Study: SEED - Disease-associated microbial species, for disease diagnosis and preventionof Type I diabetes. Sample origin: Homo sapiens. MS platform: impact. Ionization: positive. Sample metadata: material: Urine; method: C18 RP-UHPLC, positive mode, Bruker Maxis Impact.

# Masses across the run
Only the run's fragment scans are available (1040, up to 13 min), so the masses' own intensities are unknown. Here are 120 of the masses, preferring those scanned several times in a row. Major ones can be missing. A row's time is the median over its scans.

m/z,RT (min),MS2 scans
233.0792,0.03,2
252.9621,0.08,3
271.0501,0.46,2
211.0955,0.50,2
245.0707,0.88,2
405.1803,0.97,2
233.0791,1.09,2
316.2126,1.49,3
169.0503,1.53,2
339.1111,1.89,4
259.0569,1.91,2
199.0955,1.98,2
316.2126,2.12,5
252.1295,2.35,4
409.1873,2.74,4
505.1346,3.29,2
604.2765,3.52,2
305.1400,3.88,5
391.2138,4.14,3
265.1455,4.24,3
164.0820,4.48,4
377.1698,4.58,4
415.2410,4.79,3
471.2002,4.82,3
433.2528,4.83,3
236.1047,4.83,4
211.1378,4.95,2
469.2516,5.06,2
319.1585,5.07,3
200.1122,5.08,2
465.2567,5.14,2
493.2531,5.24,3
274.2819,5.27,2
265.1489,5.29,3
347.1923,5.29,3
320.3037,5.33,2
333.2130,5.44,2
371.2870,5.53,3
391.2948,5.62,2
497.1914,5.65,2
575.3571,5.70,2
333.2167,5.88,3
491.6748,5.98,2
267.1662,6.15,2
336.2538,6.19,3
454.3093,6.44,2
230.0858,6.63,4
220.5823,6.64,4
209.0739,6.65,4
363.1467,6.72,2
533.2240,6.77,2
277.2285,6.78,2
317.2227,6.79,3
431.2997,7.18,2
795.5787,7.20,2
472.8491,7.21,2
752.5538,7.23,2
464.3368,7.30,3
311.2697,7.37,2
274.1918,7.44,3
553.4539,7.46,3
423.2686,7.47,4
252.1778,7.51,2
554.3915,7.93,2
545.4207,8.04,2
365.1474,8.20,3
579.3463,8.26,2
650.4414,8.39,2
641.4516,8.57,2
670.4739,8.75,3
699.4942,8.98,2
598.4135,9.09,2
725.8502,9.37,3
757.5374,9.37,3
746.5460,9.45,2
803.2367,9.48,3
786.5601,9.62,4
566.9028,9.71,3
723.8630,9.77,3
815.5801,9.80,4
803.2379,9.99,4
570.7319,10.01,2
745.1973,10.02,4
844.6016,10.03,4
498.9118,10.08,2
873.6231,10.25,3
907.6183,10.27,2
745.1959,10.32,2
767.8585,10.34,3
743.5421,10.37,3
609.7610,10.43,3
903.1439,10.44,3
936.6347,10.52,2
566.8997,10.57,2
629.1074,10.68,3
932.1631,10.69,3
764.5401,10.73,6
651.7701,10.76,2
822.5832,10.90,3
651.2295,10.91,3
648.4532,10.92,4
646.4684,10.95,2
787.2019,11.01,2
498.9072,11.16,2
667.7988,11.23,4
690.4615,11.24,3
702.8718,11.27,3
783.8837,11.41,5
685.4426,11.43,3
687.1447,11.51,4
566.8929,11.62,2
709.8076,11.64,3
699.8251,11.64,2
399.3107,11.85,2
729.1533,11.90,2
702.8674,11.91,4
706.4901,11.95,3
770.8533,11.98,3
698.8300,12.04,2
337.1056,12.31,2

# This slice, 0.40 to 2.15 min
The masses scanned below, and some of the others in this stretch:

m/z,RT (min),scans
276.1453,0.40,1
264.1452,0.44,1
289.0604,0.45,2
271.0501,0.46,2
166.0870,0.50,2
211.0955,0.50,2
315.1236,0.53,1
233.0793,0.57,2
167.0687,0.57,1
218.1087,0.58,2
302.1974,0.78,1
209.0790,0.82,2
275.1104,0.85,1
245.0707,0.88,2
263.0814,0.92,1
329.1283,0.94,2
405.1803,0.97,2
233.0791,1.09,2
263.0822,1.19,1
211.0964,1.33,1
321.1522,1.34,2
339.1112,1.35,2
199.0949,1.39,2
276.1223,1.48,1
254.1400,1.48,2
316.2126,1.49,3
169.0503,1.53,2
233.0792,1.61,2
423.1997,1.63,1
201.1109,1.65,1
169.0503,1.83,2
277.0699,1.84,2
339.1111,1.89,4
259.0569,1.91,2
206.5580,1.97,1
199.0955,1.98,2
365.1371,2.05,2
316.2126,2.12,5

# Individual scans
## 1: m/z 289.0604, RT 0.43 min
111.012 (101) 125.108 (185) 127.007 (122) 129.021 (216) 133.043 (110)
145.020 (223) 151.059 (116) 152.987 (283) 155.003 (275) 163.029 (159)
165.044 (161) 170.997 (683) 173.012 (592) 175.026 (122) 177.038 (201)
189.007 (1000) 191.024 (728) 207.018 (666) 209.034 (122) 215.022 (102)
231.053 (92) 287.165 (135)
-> Likely metal adduct ion.

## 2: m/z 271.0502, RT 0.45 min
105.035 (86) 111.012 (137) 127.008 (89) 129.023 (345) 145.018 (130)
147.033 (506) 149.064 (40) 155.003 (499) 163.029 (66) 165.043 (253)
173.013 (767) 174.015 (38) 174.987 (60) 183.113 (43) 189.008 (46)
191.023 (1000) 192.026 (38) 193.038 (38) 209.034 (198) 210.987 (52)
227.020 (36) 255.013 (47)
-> Likely metal adduct ion.

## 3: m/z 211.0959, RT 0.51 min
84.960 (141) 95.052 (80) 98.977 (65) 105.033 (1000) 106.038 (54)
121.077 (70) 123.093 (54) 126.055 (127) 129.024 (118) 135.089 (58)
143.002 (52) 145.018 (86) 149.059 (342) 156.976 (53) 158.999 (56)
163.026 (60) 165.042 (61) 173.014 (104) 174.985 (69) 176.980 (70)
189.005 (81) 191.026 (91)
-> Ion formula probably C11H15O4+.
Candidates for C11H14O4 [M+H]+, with the chance of each: 2-(2-Hydroxyethoxy)ethyl benzoate, O=C(OCCOCCO)c1ccccc1 (0.29) | something else (0.71)
Assigned peaks: 149.059: C9H9O2+ | 105.033: C7H5O+

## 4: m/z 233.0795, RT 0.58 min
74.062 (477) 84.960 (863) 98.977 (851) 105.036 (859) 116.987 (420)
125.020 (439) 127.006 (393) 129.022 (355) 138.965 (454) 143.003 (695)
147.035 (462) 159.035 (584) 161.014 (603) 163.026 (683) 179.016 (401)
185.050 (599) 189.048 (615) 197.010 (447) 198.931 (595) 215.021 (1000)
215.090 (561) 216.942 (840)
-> Ion formula probably C11H14NaO4+. Another ion of the same compound would help confirm this. Much of the strong signal is not assigned to this ion.

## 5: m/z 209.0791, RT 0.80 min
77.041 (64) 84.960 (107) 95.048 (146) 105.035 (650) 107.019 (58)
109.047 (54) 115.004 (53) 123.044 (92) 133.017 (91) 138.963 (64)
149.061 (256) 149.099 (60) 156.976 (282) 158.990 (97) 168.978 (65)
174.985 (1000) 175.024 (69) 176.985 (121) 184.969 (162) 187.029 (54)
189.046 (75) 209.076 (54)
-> Likely inorganic or metal-containing ion. A better scan would help confirm this.

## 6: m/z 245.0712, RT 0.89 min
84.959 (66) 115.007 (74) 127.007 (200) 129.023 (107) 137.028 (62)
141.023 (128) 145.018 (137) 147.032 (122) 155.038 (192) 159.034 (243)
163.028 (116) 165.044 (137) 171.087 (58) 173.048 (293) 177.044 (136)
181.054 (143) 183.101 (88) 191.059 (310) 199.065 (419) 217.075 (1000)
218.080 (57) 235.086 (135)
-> Tentative formulas, best first: C8H13N4O3S+ 0.64. Top candidate: [M+H]+ of C8H12N4O3S. Under C8H13N4O3S+: fragments: 217.075 C7H13N4O2S+, 199.065 C7H11N4OS+, 191.059 C5H11N4O2S+, 181.054 C7H9N4S+, 177.044 C4H9N4O2S+, 173.048 C5H9N4OS+, 171.087 C6H11N4O2+, 159.034 C4H7N4OS+, 155.038 C5H7N4S+, 141.023 C4H5N4S+, 137.028 C4H9O3S+. Precursor loses CO to 217.075, CH2O2 to 199.065, CH2O2 + H2O to 181.054.

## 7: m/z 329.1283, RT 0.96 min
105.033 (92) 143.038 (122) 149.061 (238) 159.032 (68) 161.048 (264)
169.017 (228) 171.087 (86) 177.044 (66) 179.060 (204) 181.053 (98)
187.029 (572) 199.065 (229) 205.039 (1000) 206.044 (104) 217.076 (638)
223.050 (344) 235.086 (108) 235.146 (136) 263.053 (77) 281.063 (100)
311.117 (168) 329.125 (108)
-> Likely metal adduct ion.

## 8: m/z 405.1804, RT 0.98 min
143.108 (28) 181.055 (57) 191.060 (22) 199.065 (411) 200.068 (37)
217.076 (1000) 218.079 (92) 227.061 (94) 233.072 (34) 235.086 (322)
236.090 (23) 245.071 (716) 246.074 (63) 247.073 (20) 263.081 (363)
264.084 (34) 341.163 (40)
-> Tentative formulas, best first: C16H29N4O6S+ 0.12.

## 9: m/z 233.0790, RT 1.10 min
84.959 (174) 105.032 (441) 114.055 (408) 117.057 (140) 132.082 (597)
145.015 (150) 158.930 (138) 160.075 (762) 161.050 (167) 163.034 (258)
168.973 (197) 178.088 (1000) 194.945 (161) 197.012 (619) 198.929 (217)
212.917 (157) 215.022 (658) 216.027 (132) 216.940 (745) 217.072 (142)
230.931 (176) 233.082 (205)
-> The ion is C11H14NaO4+. Another ion of the same compound would help confirm this. Much of the strong signal is not assigned to this ion.

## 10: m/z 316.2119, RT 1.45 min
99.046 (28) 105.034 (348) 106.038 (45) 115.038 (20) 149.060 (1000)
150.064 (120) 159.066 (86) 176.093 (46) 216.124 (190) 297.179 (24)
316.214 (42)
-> Ion formula probably C16H30NO5+. A better scan would help confirm this.
Candidates for C16H29NO5 [M+H]+, with the chance of each: COC(=O)CCC(=O)OCCN1C(C)(C)CC(O)CC1(C)C (0.23) | something else (0.77)
Assigned peaks: 316.214: C16H30NO5+ precursor | 216.124: C10H18NO4+ | 176.093: C7H14NO4+ | 159.066: C7H11O4+ | 149.060: C9H9O2+ | 105.034: C7H5O+

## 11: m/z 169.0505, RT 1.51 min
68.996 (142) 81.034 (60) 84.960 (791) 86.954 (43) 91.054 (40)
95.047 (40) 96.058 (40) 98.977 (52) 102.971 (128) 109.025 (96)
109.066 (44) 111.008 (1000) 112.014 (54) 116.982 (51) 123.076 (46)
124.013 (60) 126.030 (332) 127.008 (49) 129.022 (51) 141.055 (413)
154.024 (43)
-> Tentatively 2,6-Dimethoxyquinone, COC1=CC(=O)C=C(OC)C1=O (C8H8O4, [M+H]+).
Candidates for C8H8O4 [M+H]+, with the chance of each: 2,6-Dimethoxyquinone, COC1=CC(=O)C=C(OC)C1=O (0.58) | 2,5-Dimethoxy-1,4-benzoquinone, COC1=CC(=O)C(OC)=CC1=O (0.14) | 4,5-dimethoxycyclohexa-3,5-diene-1,2-dione, COC1=CC(=O)C(=O)C=C1OC (0.05) | 3,5-dimethoxycyclohexa-3,5-diene-1,2-dione, COC1=CC(=O)C(=O)C(OC)=C1 (0.04) | something else (0.19)
Assigned peaks: 141.055: C7H9O3+ | 111.008: C5H3O3+ | 91.054: C7H7+ | 81.034: C5H5O+ | 68.996: C3HO2+

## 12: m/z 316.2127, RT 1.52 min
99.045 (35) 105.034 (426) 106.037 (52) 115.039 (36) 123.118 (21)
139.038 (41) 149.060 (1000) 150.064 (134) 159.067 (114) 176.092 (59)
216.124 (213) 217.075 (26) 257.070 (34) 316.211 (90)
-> Ion formula probably C16H30NO5+. A better scan would help confirm this.
Candidates for C16H29NO5 [M+H]+, with the chance of each: COC(=O)CCC(=O)OCCN1C(C)(C)CC(O)CC1(C)C (0.26) | something else (0.74)
Assigned peaks: 316.211: C16H30NO5+ precursor | 216.124: C10H18NO4+ | 176.092: C7H14NO4+ | 149.060: C9H9O2+ | 139.038: C7H7O3+ | 105.034: C7H5O+

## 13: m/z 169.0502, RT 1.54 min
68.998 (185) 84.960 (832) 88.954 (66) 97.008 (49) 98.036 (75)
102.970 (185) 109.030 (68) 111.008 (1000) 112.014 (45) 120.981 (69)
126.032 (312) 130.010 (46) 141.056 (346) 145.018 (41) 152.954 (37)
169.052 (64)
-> Tentatively 2,6-Dimethoxyquinone, COC1=CC(=O)C=C(OC)C1=O (C8H8O4, [M+H]+).
Candidates for C8H8O4 [M+H]+, with the chance of each: 2,6-Dimethoxyquinone, COC1=CC(=O)C=C(OC)C1=O (0.58) | 2,5-Dimethoxy-1,4-benzoquinone, COC1=CC(=O)C(OC)=CC1=O (0.14) | 4,5-dimethoxycyclohexa-3,5-diene-1,2-dione, COC1=CC(=O)C(=O)C=C1OC (0.05) | 3,5-dimethoxycyclohexa-3,5-diene-1,2-dione, COC1=CC(=O)C(=O)C(OC)=C1 (0.04) | something else (0.19)
Assigned peaks: 141.056: C7H9O3+ | 111.008: C5H3O3+ | 109.030: C6H5O2+ | 68.998: C3HO2+

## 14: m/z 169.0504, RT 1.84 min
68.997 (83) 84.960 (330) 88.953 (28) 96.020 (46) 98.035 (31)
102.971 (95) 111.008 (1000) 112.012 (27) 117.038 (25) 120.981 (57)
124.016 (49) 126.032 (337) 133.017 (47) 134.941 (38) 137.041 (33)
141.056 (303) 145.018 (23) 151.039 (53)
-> Tentatively 2,6-Dimethoxyquinone, COC1=CC(=O)C=C(OC)C1=O (C8H8O4, [M+H]+). Likely class: Organooxygen compounds.
Candidates for C8H8O4 [M+H]+, with the chance of each: 2,6-Dimethoxyquinone, COC1=CC(=O)C=C(OC)C1=O (0.59) | 2,5-Dimethoxy-1,4-benzoquinone, COC1=CC(=O)C(OC)=CC1=O (0.14) | 4,5-dimethoxycyclohexa-3,5-diene-1,2-dione, COC1=CC(=O)C(=O)C=C1OC (0.05) | 3,5-dimethoxycyclohexa-3,5-diene-1,2-dione, COC1=CC(=O)C(=O)C(OC)=C1 (0.04) | something else (0.18)
Assigned peaks: 151.039: C8H7O3+ | 141.056: C7H9O3+ | 111.008: C5H3O3+ | 68.997: C3HO2+

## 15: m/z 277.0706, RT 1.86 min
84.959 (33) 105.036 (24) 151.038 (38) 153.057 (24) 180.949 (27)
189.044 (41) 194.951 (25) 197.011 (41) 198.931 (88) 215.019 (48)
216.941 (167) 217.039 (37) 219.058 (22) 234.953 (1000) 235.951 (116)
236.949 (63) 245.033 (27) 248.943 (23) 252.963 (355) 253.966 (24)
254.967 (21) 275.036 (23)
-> Likely inorganic or metal-containing ion.

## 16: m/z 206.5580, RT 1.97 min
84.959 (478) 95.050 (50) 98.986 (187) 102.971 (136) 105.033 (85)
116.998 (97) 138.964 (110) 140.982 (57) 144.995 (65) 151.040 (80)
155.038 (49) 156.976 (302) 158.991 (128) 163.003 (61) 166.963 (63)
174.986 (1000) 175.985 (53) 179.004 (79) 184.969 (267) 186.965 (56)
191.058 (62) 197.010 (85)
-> Likely inorganic or metal-containing ion.

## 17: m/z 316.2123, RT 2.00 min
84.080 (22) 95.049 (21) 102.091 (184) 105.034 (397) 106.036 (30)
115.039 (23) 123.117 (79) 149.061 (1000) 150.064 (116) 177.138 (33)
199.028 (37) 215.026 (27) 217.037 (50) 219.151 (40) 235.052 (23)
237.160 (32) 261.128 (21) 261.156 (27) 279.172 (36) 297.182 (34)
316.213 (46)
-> Ion formula probably C16H30NO5+.
Assigned peaks: 316.213: C16H30NO5+ precursor | 149.061: C9H9O2+ | 123.117: C9H15+ | 105.034: C7H5O+

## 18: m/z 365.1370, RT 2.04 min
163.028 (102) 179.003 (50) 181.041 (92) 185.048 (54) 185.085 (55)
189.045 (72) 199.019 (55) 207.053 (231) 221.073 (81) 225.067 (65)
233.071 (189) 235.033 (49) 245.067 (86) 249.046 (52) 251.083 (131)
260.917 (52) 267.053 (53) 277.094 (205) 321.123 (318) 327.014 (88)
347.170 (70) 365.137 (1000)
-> Likely metal adduct ion.

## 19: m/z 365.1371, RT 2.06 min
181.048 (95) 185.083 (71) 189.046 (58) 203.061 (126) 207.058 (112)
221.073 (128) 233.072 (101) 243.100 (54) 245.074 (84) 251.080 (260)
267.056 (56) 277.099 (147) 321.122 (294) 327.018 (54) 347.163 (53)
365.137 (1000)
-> Likely metal adduct ion.

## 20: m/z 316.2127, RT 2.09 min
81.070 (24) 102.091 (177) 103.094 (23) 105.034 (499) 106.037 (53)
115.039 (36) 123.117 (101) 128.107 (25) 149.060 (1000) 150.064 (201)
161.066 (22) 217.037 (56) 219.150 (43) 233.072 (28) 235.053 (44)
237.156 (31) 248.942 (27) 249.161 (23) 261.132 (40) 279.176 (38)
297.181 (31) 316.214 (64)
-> Ion formula probably C16H30NO5+. A better scan would help confirm this.
Assigned peaks: 316.214: C16H30NO5+ precursor | 149.060: C9H9O2+ | 123.117: C9H15+ | 105.034: C7H5O+ | 102.091: C5H12NO+

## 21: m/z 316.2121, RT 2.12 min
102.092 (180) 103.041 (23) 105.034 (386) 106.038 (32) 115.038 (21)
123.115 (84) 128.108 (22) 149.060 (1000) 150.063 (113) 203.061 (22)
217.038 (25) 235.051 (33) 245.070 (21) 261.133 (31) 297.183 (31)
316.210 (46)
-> Ion formula probably C16H30NO5+. A better scan would help confirm this.
Assigned peaks: 316.210: C16H30NO5+ precursor | 149.060: C9H9O2+ | 123.115: C9H15+ | 105.034: C7H5O+ | 102.092: C5H12NO+

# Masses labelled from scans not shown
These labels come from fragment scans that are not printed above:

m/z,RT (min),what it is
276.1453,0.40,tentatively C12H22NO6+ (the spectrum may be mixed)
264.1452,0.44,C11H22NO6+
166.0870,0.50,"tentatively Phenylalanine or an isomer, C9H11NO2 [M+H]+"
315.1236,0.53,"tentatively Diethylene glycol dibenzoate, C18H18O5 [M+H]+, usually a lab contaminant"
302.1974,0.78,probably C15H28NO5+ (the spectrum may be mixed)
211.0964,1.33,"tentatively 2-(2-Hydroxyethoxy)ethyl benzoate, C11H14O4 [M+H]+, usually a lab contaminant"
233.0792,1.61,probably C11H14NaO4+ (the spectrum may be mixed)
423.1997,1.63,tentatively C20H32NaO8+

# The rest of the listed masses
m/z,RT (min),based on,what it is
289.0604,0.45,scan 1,probably a metal adduct ion
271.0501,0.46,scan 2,probably a metal adduct ion
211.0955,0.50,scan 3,tentatively C11H15O4+
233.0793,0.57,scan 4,tentatively C11H14NaO4+ (the spectrum may be mixed)
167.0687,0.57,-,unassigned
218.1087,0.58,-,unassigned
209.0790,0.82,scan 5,probably an inorganic or metal-containing ion
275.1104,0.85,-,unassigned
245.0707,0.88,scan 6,unassigned
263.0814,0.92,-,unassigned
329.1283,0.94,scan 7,probably a metal adduct ion
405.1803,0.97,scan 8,unassigned
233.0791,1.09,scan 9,probably C11H14NaO4+ (the spectrum may be mixed)
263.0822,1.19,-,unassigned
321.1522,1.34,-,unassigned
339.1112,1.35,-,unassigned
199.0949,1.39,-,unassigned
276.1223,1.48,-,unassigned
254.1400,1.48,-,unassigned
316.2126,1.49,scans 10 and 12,tentatively C16H30NO5+
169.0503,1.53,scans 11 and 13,"tentatively 2,6-Dimethoxyquinone, C8H8O4 [M+H]+"
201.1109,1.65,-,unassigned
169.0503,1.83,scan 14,"tentatively 2,6-Dimethoxyquinone, C8H8O4 [M+H]+"
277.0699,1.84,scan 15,probably an inorganic or metal-containing ion
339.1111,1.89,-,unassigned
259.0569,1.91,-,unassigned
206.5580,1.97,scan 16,probably an inorganic or metal-containing ion
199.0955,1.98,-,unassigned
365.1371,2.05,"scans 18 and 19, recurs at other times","probably a metal adduct ion (perhaps background, or a peak's tail)"
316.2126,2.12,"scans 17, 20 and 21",tentatively C16H30NO5+